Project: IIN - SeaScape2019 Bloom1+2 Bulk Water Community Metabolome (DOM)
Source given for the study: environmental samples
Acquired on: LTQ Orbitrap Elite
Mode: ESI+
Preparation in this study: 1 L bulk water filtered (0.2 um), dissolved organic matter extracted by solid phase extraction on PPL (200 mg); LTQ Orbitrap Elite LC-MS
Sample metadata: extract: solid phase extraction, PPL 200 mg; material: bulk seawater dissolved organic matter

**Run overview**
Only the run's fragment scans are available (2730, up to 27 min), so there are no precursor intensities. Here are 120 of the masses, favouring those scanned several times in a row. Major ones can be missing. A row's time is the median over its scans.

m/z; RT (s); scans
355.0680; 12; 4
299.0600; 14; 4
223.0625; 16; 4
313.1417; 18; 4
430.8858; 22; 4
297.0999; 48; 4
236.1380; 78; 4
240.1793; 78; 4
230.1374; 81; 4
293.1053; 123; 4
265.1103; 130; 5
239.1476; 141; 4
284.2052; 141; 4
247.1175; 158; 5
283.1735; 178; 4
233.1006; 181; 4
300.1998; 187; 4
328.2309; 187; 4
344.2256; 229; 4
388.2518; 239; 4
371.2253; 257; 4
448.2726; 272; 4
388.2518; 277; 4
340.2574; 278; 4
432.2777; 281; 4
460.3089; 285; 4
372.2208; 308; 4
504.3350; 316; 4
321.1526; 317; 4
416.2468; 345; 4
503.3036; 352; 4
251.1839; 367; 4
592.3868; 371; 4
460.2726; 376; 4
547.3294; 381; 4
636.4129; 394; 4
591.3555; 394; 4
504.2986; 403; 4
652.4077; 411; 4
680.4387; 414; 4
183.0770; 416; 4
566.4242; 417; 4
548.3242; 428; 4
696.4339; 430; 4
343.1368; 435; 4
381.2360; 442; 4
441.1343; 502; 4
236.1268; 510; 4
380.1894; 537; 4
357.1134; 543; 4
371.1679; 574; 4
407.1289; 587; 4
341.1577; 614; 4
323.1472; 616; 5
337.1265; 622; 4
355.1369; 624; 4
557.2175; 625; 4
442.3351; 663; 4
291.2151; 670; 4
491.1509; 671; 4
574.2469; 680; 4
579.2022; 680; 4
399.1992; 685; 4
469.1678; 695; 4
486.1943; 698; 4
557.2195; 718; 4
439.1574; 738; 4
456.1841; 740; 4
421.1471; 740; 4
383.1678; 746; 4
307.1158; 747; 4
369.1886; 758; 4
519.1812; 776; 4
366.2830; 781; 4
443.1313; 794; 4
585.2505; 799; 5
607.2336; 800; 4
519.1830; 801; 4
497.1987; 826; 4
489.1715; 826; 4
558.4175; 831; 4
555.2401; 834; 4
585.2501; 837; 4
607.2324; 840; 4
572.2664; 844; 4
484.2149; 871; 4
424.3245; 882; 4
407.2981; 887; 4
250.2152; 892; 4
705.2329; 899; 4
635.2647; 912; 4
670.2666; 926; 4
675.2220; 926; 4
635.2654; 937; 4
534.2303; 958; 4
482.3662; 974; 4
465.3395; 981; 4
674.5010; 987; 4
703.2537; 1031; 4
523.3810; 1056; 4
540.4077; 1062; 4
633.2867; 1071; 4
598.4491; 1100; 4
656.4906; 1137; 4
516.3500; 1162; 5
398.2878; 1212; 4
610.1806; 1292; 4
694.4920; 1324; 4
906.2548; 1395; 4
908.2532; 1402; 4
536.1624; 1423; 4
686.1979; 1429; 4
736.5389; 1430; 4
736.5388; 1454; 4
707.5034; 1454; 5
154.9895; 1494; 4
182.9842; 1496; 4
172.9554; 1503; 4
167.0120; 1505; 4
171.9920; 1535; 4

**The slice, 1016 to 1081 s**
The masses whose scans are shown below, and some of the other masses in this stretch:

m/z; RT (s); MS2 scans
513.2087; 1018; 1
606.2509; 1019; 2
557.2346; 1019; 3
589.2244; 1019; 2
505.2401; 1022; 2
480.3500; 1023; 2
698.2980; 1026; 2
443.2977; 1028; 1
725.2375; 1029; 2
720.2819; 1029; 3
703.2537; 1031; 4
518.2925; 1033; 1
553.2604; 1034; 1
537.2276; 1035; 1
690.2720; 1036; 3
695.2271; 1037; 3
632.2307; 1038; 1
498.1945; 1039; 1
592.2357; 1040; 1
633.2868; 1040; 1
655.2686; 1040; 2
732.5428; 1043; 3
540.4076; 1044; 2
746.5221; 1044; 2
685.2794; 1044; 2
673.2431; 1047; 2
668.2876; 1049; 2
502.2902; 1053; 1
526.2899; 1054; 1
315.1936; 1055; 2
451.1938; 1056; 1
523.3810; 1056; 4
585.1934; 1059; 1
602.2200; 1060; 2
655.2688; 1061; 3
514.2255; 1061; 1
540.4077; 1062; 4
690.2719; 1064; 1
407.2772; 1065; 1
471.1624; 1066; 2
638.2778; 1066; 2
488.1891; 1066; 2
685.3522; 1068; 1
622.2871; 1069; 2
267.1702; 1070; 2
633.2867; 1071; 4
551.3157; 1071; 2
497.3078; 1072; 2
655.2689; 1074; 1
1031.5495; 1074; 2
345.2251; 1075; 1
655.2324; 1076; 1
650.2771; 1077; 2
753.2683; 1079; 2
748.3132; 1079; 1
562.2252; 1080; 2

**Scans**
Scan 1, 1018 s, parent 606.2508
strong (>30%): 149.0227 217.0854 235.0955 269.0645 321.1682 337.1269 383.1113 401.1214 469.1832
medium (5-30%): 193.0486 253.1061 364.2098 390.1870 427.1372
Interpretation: C30H40NO12+; most likely C30H36O12 as [M+NH4]+. No structure assigned.
Annotated peaks:
- m/z 149.0227 C8H5O3+
- m/z 193.0486 C10H9O4+
- m/z 217.0854 C13H13O3+
- m/z 235.0955 C13H15O4+
- m/z 253.1061 C13H17O5+
- m/z 269.0645 C12H13O7+
- m/z 321.1682 C18H25O5+
- m/z 337.1269 C17H21O7+
- m/z 364.2098 C20H30NO5+
- m/z 383.1113 C21H19O7+
- m/z 390.1870 C18H30O9+•
- m/z 401.1214 C21H21O8+
- m/z 427.1372 C23H23O8+
- m/z 469.1832 C26H29O8+

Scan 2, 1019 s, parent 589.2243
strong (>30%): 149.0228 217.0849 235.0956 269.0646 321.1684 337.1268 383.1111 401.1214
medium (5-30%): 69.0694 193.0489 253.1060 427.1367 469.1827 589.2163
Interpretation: Elutes with scan 1, and the two masses fit one molecule, C30H36O12, as [M+NH4]+ there and [M+H]+ here. So this ion is probably C30H37O12+.
Annotated peaks:
- m/z 69.0694 C5H9+
- m/z 149.0228 C8H5O3+
- m/z 193.0489 C10H9O4+
- m/z 217.0849 C13H13O3+
- m/z 235.0956 C13H15O4+
- m/z 253.1060 C13H17O5+
- m/z 269.0646 C12H13O7+
- m/z 321.1684 C18H25O5+
- m/z 337.1268 C17H21O7+
- m/z 383.1111 C21H19O7+
- m/z 401.1214 C21H21O8+
- m/z 427.1367 C23H23O8+
- m/z 469.1827 C26H29O8+

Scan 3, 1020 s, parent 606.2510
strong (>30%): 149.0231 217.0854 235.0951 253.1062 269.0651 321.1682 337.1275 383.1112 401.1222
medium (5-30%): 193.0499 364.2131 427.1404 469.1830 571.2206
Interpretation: C30H40NO12+; most likely C30H36O12 as [M+NH4]+. No structure assigned.
Annotated peaks:
- m/z 149.0231 C8H5O3+
- m/z 217.0854 C13H13O3+
- m/z 235.0951 C13H15O4+
- m/z 253.1062 C13H17O5+
- m/z 269.0651 C12H13O7+
- m/z 321.1682 C18H25O5+
- m/z 337.1275 C17H21O7+
- m/z 383.1112 C21H19O7+
- m/z 401.1222 C21H21O8+
- m/z 469.1830 C26H29O8+

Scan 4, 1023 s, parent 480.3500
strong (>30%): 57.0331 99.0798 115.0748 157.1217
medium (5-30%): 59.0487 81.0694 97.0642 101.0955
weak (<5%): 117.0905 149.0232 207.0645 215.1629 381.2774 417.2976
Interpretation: C24H50NO8+; most likely C24H46O8 as [M+NH4]+. No structure assigned.
Annotated peaks:
- m/z 57.0331 C3H5O+
- m/z 59.0487 C3H7O+
- m/z 81.0694 C6H9+
- m/z 97.0642 C6H9O+
- m/z 99.0798 C6H11O+
- m/z 101.0955 C6H13O+
- m/z 115.0748 C6H11O2+
- m/z 117.0905 C6H13O2+
- m/z 157.1217 C9H17O2+
- m/z 215.1629 C12H23O3+

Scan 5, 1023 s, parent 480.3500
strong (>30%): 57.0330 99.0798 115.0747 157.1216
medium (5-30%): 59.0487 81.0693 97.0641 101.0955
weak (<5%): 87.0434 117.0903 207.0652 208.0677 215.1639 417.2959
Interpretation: C24H50NO8+; most likely C24H46O8 as [M+NH4]+. No structure assigned.
Annotated peaks:
- m/z 57.0330 C3H5O+
- m/z 59.0487 C3H7O+
- m/z 81.0693 C6H9+
- m/z 97.0641 C6H9O+
- m/z 99.0798 C6H11O+
- m/z 101.0955 C6H13O+
- m/z 115.0747 C6H11O2+
- m/z 157.1216 C9H17O2+

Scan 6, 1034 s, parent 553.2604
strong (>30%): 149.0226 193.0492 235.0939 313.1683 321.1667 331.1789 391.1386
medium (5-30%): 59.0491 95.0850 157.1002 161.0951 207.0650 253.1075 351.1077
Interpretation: Low-mass fragments fit 161.0951 C11H13O+, 157.1002 C12H13+, 95.0850 C7H11+, 59.0491 C3H7O+. Formula: undetermined. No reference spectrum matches.

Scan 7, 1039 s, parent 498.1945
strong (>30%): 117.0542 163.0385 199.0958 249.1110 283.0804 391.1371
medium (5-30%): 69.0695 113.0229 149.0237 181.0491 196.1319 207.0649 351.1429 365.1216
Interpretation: C23H32NO11+; most likely C23H28O11 as [M+NH4]+. No structure assigned.
Annotated peaks:
- m/z 69.0695 C5H9+
- m/z 113.0229 C5H5O3+
- m/z 117.0542 C5H9O3+
- m/z 149.0237 C8H5O3+
- m/z 163.0385 C9H7O3+
- m/z 181.0491 C9H9O4+
- m/z 196.1319 C11H18NO2+
- m/z 199.0958 C10H15O4+
- m/z 207.0649 C11H11O4+
- m/z 249.1110 C14H17O4+
- m/z 283.0804 C13H15O7+
- m/z 351.1429 C18H23O7+
- m/z 365.1216 C18H21O8+
- m/z 391.1371 C20H23O8+

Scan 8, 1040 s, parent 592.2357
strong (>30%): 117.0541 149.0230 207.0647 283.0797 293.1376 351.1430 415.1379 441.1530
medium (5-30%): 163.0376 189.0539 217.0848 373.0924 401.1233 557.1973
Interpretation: C29H38NO12+; most likely C29H34O12 as [M+NH4]+. No structure assigned.
Annotated peaks:
- m/z 117.0541 C5H9O3+
- m/z 149.0230 C8H5O3+
- m/z 163.0376 C9H7O3+
- m/z 189.0539 C11H9O3+
- m/z 207.0647 C11H11O4+
- m/z 217.0848 C13H13O3+
- m/z 283.0797 C13H15O7+
- m/z 293.1376 C16H21O5+
- m/z 351.1430 C18H23O7+
- m/z 415.1379 C22H23O8+
- m/z 441.1530 C24H25O8+

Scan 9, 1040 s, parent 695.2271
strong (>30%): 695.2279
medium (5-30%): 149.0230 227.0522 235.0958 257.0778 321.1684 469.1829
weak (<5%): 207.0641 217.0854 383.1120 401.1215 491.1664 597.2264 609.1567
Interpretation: C34H40NaO14+; most likely C34H40O14 as [M+Na]+. No structure assigned.
Annotated peaks:
- m/z 149.0230 C8H5O3+
- m/z 207.0641 C11H11O4+
- m/z 217.0854 C13H13O3+
- m/z 227.0522 C8H12NaO6+
- m/z 235.0958 C13H15O4+
- m/z 257.0778 C13H14NaO4+
- m/z 321.1684 C18H25O5+
- m/z 383.1120 C21H19O7+
- m/z 401.1215 C21H21O8+
- m/z 469.1829 C26H29O8+
- m/z 491.1664 C26H28NaO8+
- m/z 695.2279 C34H40NaO14+ (precursor)

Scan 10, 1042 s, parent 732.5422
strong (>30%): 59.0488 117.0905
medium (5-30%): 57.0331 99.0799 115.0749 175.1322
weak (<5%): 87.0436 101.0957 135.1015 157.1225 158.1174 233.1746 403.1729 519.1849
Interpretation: C36H74O13, seen as [M+NH4]+; assigned to PPG (12), CC(O)COC(C)COC(C)COC(C)COC(C)COC(C)COC(C)COC(C)COC(C)COC(C)COC(C)COC(C)CO.
Annotated peaks:
- m/z 57.0331 C3H5O+
- m/z 59.0488 C3H7O+
- m/z 99.0799 C6H11O+
- m/z 115.0749 C6H11O2+
- m/z 117.0905 C6H13O2+
- m/z 135.1015 C6H15O3+
- m/z 175.1322 C9H19O3+
- m/z 233.1746 C12H25O4+
Candidates for C36H74O13 [M+NH4]+, with the chance of each:
- PPG (12), CC(O)COC(C)COC(C)COC(C)COC(C)COC(C)COC(C)COC(C)COC(C)COC(C)COC(C)COC(C)CO (0.93)
- other (0.07)

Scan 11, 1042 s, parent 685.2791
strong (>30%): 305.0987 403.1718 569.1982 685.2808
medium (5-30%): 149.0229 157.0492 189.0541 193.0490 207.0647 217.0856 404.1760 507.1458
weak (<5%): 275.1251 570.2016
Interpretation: C34H46NaO13+; most likely C34H46O13 as [M+Na]+. No structure assigned.
Annotated peaks:
- m/z 149.0229 C8H5O3+
- m/z 157.0492 C7H9O4+
- m/z 189.0541 C11H9O3+
- m/z 193.0490 C10H9O4+
- m/z 207.0647 C11H11O4+
- m/z 217.0856 C13H13O3+
- m/z 275.1251 C14H20NaO4+
- m/z 305.0987 C14H18NaO6+
- m/z 403.1718 C20H28NaO7+
- m/z 507.1458 C22H28NaO12+
- m/z 569.1982 C28H34NaO11+
- m/z 685.2808 C34H46NaO13+ (precursor)

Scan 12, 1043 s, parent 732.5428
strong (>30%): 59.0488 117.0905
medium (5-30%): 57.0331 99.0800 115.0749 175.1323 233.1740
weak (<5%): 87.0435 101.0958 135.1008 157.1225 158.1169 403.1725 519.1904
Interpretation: C36H74O13, seen as [M+NH4]+; assigned to PPG (12), CC(O)COC(C)COC(C)COC(C)COC(C)COC(C)COC(C)COC(C)COC(C)COC(C)COC(C)COC(C)CO.
Annotated peaks:
- m/z 57.0331 C3H5O+
- m/z 59.0488 C3H7O+
- m/z 99.0800 C6H11O+
- m/z 115.0749 C6H11O2+
- m/z 117.0905 C6H13O2+
- m/z 135.1008 C6H15O3+
- m/z 175.1323 C9H19O3+
- m/z 233.1740 C12H25O4+
Candidates for C36H74O13 [M+NH4]+, with the chance of each:
- PPG (12), CC(O)COC(C)COC(C)COC(C)COC(C)COC(C)COC(C)COC(C)COC(C)COC(C)COC(C)COC(C)CO (0.94)
- other (0.06)

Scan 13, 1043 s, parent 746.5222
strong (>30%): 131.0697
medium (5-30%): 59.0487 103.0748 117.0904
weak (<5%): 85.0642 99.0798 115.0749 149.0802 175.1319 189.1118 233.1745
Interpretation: C36H76NO14+; most likely C36H72O14 as [M+NH4]+. No structure assigned.
Annotated peaks:
- m/z 59.0487 C3H7O+
- m/z 103.0748 C5H11O2+
- m/z 117.0904 C6H13O2+
- m/z 131.0697 C6H11O3+
Candidates for C36H72O14 [M+NH4]+, with the chance of each:
- CC(O)COC(C)COC(C)COC(C)COC(C)COC(C)COC(C)COC(C)COC(C)COC(C)COC(C)COCCC(=O)O (0.16)
- other (0.84)

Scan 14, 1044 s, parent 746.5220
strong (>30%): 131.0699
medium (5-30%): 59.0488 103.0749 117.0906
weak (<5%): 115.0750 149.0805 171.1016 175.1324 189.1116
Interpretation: C36H76NO14+; most likely C36H72O14 as [M+NH4]+. No structure assigned.
Annotated peaks:
- m/z 59.0488 C3H7O+
- m/z 103.0749 C5H11O2+
- m/z 117.0906 C6H13O2+
- m/z 131.0699 C6H11O3+
Candidates for C36H72O14 [M+NH4]+, with the chance of each:
- CC(O)COC(C)COC(C)COC(C)COC(C)COC(C)COC(C)COC(C)COC(C)COC(C)COC(C)COCCC(=O)O (0.16)
- other (0.84)

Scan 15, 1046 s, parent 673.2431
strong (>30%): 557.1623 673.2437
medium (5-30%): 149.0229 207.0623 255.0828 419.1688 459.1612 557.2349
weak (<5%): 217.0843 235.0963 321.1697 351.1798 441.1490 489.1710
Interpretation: C32H42NaO14+; most likely C32H42O14 as [M+Na]+. No structure assigned.
Annotated peaks:
- m/z 149.0229 C8H5O3+
- m/z 207.0623 C9H12NaO4+
- m/z 217.0843 C13H13O3+
- m/z 235.0963 C13H15O4+
- m/z 255.0828 C10H16NaO6+
- m/z 351.1798 C19H27O6+
- m/z 419.1688 C22H27O8+
- m/z 441.1490 C22H26NaO8+
- m/z 459.1612 C22H28NaO9+
- m/z 489.1710 C23H30NaO10+
- m/z 557.1623 C26H30NaO12+
- m/z 673.2437 C32H42NaO14+ (precursor)

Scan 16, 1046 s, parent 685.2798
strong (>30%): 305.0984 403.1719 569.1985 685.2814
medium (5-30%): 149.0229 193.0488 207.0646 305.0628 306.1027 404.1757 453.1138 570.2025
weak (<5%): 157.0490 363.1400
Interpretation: C34H46NaO13+; most likely C34H46O13 as [M+Na]+. No structure assigned.
Annotated peaks:
- m/z 149.0229 C8H5O3+
- m/z 157.0490 C7H9O4+
- m/z 193.0488 C10H9O4+
- m/z 207.0646 C11H11O4+
- m/z 305.0628 C13H14NaO7+
- m/z 305.0984 C14H18NaO6+
- m/z 363.1400 C17H24NaO7+
- m/z 403.1719 C20H28NaO7+
- m/z 453.1138 C22H22NaO9+
- m/z 569.1985 C28H34NaO11+
- m/z 685.2814 C34H46NaO13+ (precursor)

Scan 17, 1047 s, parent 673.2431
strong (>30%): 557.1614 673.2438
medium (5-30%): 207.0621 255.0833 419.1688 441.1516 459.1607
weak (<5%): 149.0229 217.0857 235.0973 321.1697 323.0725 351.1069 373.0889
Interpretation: C32H42NaO14+; most likely C32H42O14 as [M+Na]+. No structure assigned.
Annotated peaks:
- m/z 149.0229 C8H5O3+
- m/z 207.0621 C9H12NaO4+
- m/z 217.0857 C13H13O3+
- m/z 255.0833 C10H16NaO6+
- m/z 323.0725 C13H16NaO8+
- m/z 351.1069 C17H19O8+
- m/z 373.0889 C17H18NaO8+
- m/z 419.1688 C22H27O8+
- m/z 459.1607 C22H28NaO9+
- m/z 557.1614 C26H30NaO12+
- m/z 673.2438 C32H42NaO14+ (precursor)

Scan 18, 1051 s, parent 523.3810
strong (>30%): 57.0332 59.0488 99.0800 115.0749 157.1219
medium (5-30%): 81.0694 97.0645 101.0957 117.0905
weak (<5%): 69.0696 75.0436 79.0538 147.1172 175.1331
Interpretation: Composition C27H55O9+; not identified further. Likely class: Organooxygen compounds.
Annotated peaks:
- m/z 57.0332 C3H5O+
- m/z 59.0488 C3H7O+
- m/z 69.0696 C5H9+
- m/z 81.0694 C6H9+
- m/z 97.0645 C6H9O+
- m/z 99.0800 C6H11O+
- m/z 101.0957 C6H13O+
- m/z 115.0749 C6H11O2+
- m/z 117.0905 C6H13O2+
- m/z 157.1219 C9H17O2+

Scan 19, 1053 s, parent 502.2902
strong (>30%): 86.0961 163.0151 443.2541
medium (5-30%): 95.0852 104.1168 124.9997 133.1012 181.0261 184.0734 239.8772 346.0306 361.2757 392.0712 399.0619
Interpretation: Tentative composition C25H45NO7P+. Likely class: Glycerophospholipids.
Annotated peaks:
- m/z 86.0961 C5H12N+
- m/z 95.0852 C7H11+
- m/z 124.9997 C2H6O4P+
- m/z 133.1012 C10H13+
- m/z 163.0151 C5H8O4P+
- m/z 181.0261 C5H10O5P+
- m/z 184.0734 C5H15NO4P+
- m/z 443.2541 C23H40O6P+ (loss of C2H5NO)

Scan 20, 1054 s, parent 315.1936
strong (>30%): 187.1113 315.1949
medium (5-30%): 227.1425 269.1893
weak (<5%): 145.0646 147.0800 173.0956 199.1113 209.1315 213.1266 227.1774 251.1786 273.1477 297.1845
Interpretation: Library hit: 1,4a-dimethyl-9-oxo-7-propan-2-yl-3,4,10,10a-tetrahydro-2H-phenanthrene-1-carboxylic acid; C20H26O3; [M+H]+; CC12CCCC(C)(C(=O)O)C1CC(=O)c1cc(C(C)C)ccc12.
Annotated peaks:
- m/z 145.0646 C10H9O+
- m/z 147.0800 C10H11O+
- m/z 173.0956 C12H13O+
- m/z 187.1113 C13H15O+
- m/z 199.1113 C14H15O+
- m/z 209.1315 C16H17+
- m/z 213.1266 C15H17O+
- m/z 227.1425 C16H19O+ (loss of C4H8O2)
- m/z 251.1786 C19H23+ (loss of CH2O2 + H2O)
- m/z 269.1893 C19H25O+ (loss of CH2O2)
- m/z 273.1477 C17H21O3+ (loss of C3H6)
- m/z 315.1949 C20H27O3+ (precursor)

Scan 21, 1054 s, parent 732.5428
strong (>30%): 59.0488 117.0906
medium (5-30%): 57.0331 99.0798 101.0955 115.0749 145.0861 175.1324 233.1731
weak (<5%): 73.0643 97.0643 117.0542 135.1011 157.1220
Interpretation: C36H74O13, seen as [M+NH4]+; assigned to PPG (12), CC(O)COC(C)COC(C)COC(C)COC(C)COC(C)COC(C)COC(C)COC(C)COC(C)COC(C)COC(C)CO.
Annotated peaks:
- m/z 57.0331 C3H5O+
- m/z 59.0488 C3H7O+
- m/z 99.0798 C6H11O+
- m/z 101.0955 C6H13O+
- m/z 115.0749 C6H11O2+
- m/z 117.0542 C5H9O3+
- m/z 117.0906 C6H13O2+
- m/z 145.0861 C7H13O3+
- m/z 157.1220 C9H17O2+
- m/z 175.1324 C9H19O3+
- m/z 233.1731 C12H25O4+
Candidates for C36H74O13 [M+NH4]+, with the chance of each:
- PPG (12), CC(O)COC(C)COC(C)COC(C)COC(C)COC(C)COC(C)COC(C)COC(C)COC(C)COC(C)COC(C)CO (0.93)
- other (0.07)

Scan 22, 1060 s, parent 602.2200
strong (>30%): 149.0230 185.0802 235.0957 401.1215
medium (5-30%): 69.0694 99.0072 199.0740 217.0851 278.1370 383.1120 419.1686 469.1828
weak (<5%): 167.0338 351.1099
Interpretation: C30H36NO12+; most likely C30H32O12 as [M+NH4]+. No structure assigned.
Annotated peaks:
- m/z 69.0694 C5H9+
- m/z 99.0072 C4H3O3+
- m/z 149.0230 C8H5O3+
- m/z 167.0338 C8H7O4+
- m/z 185.0802 C9H13O4+
- m/z 199.0740 C13H11O2+
- m/z 217.0851 C13H13O3+
- m/z 235.0957 C13H15O4+
- m/z 278.1370 C15H20NO4+
- m/z 383.1120 C21H19O7+
- m/z 401.1215 C21H21O8+
- m/z 419.1686 C22H27O8+
- m/z 469.1828 C26H29O8+
Candidates for C30H32O12 [M+NH4]+, with the chance of each:
- CC(C)(COC(=O)C=CC(=O)O)COC(=O)c1ccc(C(=O)OCC(C)(C)COC(=O)c2ccc(C(=O)O)cc2)cc1 (in silico) (0.12)
- other (0.88)

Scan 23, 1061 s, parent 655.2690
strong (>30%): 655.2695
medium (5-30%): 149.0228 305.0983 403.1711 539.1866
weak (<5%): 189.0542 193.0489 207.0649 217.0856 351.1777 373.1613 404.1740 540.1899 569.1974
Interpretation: C33H44NaO12+; most likely C33H44O12 as [M+Na]+. No structure assigned.
Annotated peaks:
- m/z 149.0228 C8H5O3+
- m/z 189.0542 C11H9O3+
- m/z 193.0489 C10H9O4+
- m/z 207.0649 C11H11O4+
- m/z 217.0856 C13H13O3+
- m/z 305.0983 C14H18NaO6+
- m/z 373.1613 C19H26NaO6+
- m/z 403.1711 C20H28NaO7+
- m/z 539.1866 C27H32NaO10+
- m/z 569.1974 C28H34NaO11+ (loss of C5H10O)
- m/z 655.2695 C33H44NaO12+ (precursor)

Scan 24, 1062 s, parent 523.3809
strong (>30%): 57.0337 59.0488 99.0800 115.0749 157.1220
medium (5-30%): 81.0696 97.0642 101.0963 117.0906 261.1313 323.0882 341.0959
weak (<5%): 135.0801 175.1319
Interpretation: C27H55O9+; most likely C27H54O9 as [M+H]+. No structure assigned.
Annotated peaks:
- m/z 57.0337 C3H5O+
- m/z 59.0488 C3H7O+
- m/z 81.0696 C6H9+
- m/z 97.0642 C6H9O+
- m/z 99.0800 C6H11O+
- m/z 101.0963 C6H13O+
- m/z 115.0749 C6H11O2+
- m/z 117.0906 C6H13O2+
- m/z 157.1220 C9H17O2+
- m/z 261.1313 C12H21O6+
Candidates, with the chance of each:
- PPG (9), CC(O)COC(C)COC(C)COC(C)COC(C)COC(C)COC(C)COC(C)COC(C)CO as [M+H-H2O]+ (0.16)
- C=CCOCC(C)OCC(C)OCC(C)OCC(C)OCC(C)OCC(C)OCC(C)OCC(C)O as [M+H]+ (in silico) (0.14)
- C=CCOC(C)COC(C)COC(C)COC(C)COC(C)COC(C)COC(C)COC(C)CO as [M+H]+ (in silico) (0.03)
- other (0.67)

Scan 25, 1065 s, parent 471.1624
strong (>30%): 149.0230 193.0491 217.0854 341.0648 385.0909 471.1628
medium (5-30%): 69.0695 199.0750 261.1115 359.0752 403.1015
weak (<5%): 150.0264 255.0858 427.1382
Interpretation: Composition C25H27O9+; not identified further. This ion alone may not settle the call.
Annotated peaks:
- m/z 69.0695 C5H9+
- m/z 149.0230 C8H5O3+
- m/z 193.0491 C10H9O4+
- m/z 199.0750 C13H11O2+
- m/z 217.0854 C13H13O3+
- m/z 261.1115 C15H17O4+
- m/z 341.0648 C18H13O7+
- m/z 359.0752 C18H15O8+
- m/z 385.0909 C20H17O8+ (loss of C5H10O)
- m/z 403.1015 C20H19O9+ (loss of C5H8)
- m/z 471.1628 C25H27O9+ (precursor)

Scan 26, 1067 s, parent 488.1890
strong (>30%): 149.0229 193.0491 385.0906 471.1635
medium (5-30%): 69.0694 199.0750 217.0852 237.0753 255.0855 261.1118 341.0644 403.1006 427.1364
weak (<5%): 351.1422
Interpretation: C25H30NO9+; most likely C25H26O9 as [M+NH4]+. No structure assigned.
Annotated peaks:
- m/z 69.0694 C5H9+
- m/z 149.0229 C8H5O3+
- m/z 193.0491 C10H9O4+
- m/z 199.0750 C13H11O2+
- m/z 217.0852 C13H13O3+
- m/z 237.0753 C12H13O5+
- m/z 255.0855 C12H15O6+
- m/z 261.1118 C15H17O4+
- m/z 341.0644 C18H13O7+
- m/z 351.1422 C18H23O7+
- m/z 385.0906 C20H17O8+
- m/z 403.1006 C20H19O9+ (loss of C5H11N)
- m/z 427.1364 C23H23O8+ (loss of C2H7NO)
- m/z 471.1635 C25H27O9+ (loss of NH3)

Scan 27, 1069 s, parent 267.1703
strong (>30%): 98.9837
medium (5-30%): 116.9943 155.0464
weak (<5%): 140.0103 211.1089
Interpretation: C12H27O4P, seen as [M+H]+; assigned to Tributyl phosphate, CCCCOP(=O)(OCCCC)OCCCC.
Annotated peaks:
- m/z 98.9837 H4O4P+
- m/z 155.0464 C4H12O4P+
Candidates for C12H27O4P [M+H]+, with the chance of each:
- Tributyl phosphate, CCCCOP(=O)(OCCCC)OCCCC (0.90)
- other (0.10)

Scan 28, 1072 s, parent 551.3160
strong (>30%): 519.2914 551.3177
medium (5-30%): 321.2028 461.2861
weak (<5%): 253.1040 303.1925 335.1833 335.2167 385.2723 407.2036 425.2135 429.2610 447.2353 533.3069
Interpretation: C28H48NaO9+; most likely C28H48O9 as [M+Na]+. No structure assigned.
Annotated peaks:
- m/z 253.1040 C11H18NaO5+
- m/z 303.1925 C17H28NaO3+
- m/z 321.2028 C17H30NaO4+
- m/z 407.2036 C20H32NaO7+
- m/z 425.2135 C20H34NaO8+
- m/z 429.2610 C26H37O5+
- m/z 461.2861 C25H42NaO6+ (loss of C3H6O3)
- m/z 519.2914 C27H44NaO8+ (loss of CH4O)
- m/z 533.3069 C28H46NaO8+ (loss of H2O)
- m/z 551.3177 C28H48NaO9+ (precursor)

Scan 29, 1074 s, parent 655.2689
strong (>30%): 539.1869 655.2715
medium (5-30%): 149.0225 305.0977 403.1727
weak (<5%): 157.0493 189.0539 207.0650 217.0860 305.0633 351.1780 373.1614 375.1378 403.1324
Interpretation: C33H44NaO12+; most likely C33H44O12 as [M+Na]+. No structure assigned.
Annotated peaks:
- m/z 149.0225 C8H5O3+
- m/z 157.0493 C7H9O4+
- m/z 189.0539 C11H9O3+
- m/z 207.0650 C11H11O4+
- m/z 217.0860 C13H13O3+
- m/z 305.0977 C14H18NaO6+
- m/z 351.1780 C19H27O6+
- m/z 373.1614 C19H26NaO6+
- m/z 403.1727 C22H27O7+
- m/z 539.1869 C27H32NaO10+
- m/z 655.2715 C33H44NaO12+ (precursor)

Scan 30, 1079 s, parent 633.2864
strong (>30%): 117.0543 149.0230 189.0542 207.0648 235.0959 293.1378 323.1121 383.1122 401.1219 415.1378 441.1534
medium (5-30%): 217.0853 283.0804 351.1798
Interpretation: Comes out with scan 29, and the two masses fit one molecule, C33H44O12, as [M+Na]+ there and [M+H]+ here. So this ion is probably C33H45O12+.
Annotated peaks:
- m/z 117.0543 C5H9O3+
- m/z 149.0230 C8H5O3+
- m/z 189.0542 C11H9O3+
- m/z 207.0648 C11H11O4+
- m/z 217.0853 C13H13O3+
- m/z 235.0959 C13H15O4+
- m/z 283.0804 C13H15O7+
- m/z 293.1378 C16H21O5+
- m/z 323.1121 C16H19O7+
- m/z 351.1798 C19H27O6+
- m/z 401.1219 C21H21O8+
- m/z 415.1378 C22H23O8+
- m/z 441.1534 C24H25O8+

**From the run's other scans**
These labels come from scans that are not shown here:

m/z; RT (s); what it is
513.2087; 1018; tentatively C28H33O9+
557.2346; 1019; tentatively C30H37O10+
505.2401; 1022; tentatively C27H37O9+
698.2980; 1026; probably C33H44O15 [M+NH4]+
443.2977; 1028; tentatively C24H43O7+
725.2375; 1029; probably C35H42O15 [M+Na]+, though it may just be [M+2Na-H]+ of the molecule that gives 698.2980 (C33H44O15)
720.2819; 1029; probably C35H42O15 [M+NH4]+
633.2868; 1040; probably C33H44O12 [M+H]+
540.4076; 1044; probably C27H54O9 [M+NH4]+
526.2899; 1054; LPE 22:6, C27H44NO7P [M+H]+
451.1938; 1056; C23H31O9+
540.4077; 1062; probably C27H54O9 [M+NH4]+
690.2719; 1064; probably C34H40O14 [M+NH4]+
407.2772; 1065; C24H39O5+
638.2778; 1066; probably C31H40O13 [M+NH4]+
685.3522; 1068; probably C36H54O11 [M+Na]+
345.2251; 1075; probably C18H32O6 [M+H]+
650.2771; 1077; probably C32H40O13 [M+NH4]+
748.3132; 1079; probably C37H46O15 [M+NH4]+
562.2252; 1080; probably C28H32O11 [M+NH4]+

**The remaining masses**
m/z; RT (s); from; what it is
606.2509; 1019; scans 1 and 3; probably C30H36O12 [M+NH4]+
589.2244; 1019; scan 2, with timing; probably [M+H]+ of the molecule that gives 606.2509 (C30H36O12)
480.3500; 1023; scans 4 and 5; probably C24H46O8 [M+NH4]+
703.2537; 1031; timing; probably [M+Na]+ of the molecule that gives 698.2980 (C33H44O15)
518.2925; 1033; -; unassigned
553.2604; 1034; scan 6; unassigned
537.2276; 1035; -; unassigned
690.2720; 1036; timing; probably [M+NH4]+ of the molecule that gives 695.2271 (C34H40O14)
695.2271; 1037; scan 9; probably C34H40O14 [M+Na]+
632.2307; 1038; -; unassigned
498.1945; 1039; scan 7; probably C23H28O11 [M+NH4]+
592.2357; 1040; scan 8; probably C29H34O12 [M+NH4]+
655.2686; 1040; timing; probably [M+Na]+ of the molecule that gives 633.2868 (C33H44O12)
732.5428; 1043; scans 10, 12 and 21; PPG (12), C36H74O13 [M+NH4]+, usually a lab contaminant
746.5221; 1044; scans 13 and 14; probably C36H72O14 [M+NH4]+
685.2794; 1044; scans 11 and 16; probably C34H46O13 [M+Na]+
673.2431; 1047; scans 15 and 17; probably C32H42O14 [M+Na]+
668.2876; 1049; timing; probably [M+NH4]+ of the molecule that gives 673.2431 (C32H42O14)
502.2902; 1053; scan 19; tentatively C25H45NO7P+
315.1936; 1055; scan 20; putatively 1,4a-dimethyl-9-oxo-7-propan-2-yl-3,4,10,10a-tetrahydro-2H-phenanthrene-1-carboxylic acid, C20H26O3 [M+H]+
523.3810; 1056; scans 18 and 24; probably C27H54O9 [M+H]+
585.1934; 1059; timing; probably [M+H]+ of the molecule that gives 602.2200 (C30H32O12)
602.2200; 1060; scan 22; probably C30H32O12 [M+NH4]+
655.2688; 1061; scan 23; probably C33H44O12 [M+Na]+
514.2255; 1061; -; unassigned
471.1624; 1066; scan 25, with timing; probably [M+H]+ of the molecule that gives 488.1891 (C25H26O9)
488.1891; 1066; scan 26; probably C25H26O9 [M+NH4]+
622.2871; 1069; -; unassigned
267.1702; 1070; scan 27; Tributyl phosphate, C12H27O4P [M+H]+, usually a lab contaminant
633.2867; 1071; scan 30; probably C33H44O12 [M+H]+
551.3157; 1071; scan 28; probably C28H48O9 [M+Na]+
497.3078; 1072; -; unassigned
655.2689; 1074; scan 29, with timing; probably [M+Na]+ of the molecule that gives 633.2867 (C33H44O12)
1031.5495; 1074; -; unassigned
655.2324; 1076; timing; probably [M+Na]+ of the molecule that gives 650.2771 (C32H40O13)
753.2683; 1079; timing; probably [M+Na]+ of the molecule that gives 748.3132 (C37H46O15)

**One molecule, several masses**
- At 1019 s, 2 masses probably come from one molecule, C30H36O12: 606.2509 [M+NH4]+ and 589.2244 [M+H]+.
- At 1026 s, 2 masses probably come from one molecule, C33H44O15: 698.2980 [M+NH4]+ and 703.2537 [M+Na]+.
- At 1037 s, 2 masses probably come from one molecule, C34H40O14: 695.2271 [M+Na]+ and 690.2720 [M+NH4]+.
- At 1040 s, 2 masses probably come from one molecule, C33H44O12: 633.2868 [M+H]+ and 655.2686 [M+Na]+.
- At 1047 s, 2 masses probably come from one molecule, C32H42O14: 673.2431 [M+Na]+ and 668.2876 [M+NH4]+.
- At 1060 s, 2 masses probably come from one molecule, C30H32O12: 602.2200 [M+NH4]+ and 585.1934 [M+H]+.
- At 1066 s, 2 masses probably come from one molecule, C25H26O9: 488.1891 [M+NH4]+ and 471.1624 [M+H]+.
- At 1071 s, 2 masses probably come from one molecule, C33H44O12: 633.2867 [M+H]+ and 655.2689 [M+Na]+.
- At 1077 s, 2 masses probably come from one molecule, C32H40O13: 650.2771 [M+NH4]+ and 655.2324 [M+Na]+.
- At 1079 s, 2 masses probably come from one molecule, C37H46O15: 748.3132 [M+NH4]+ and 753.2683 [M+Na]+.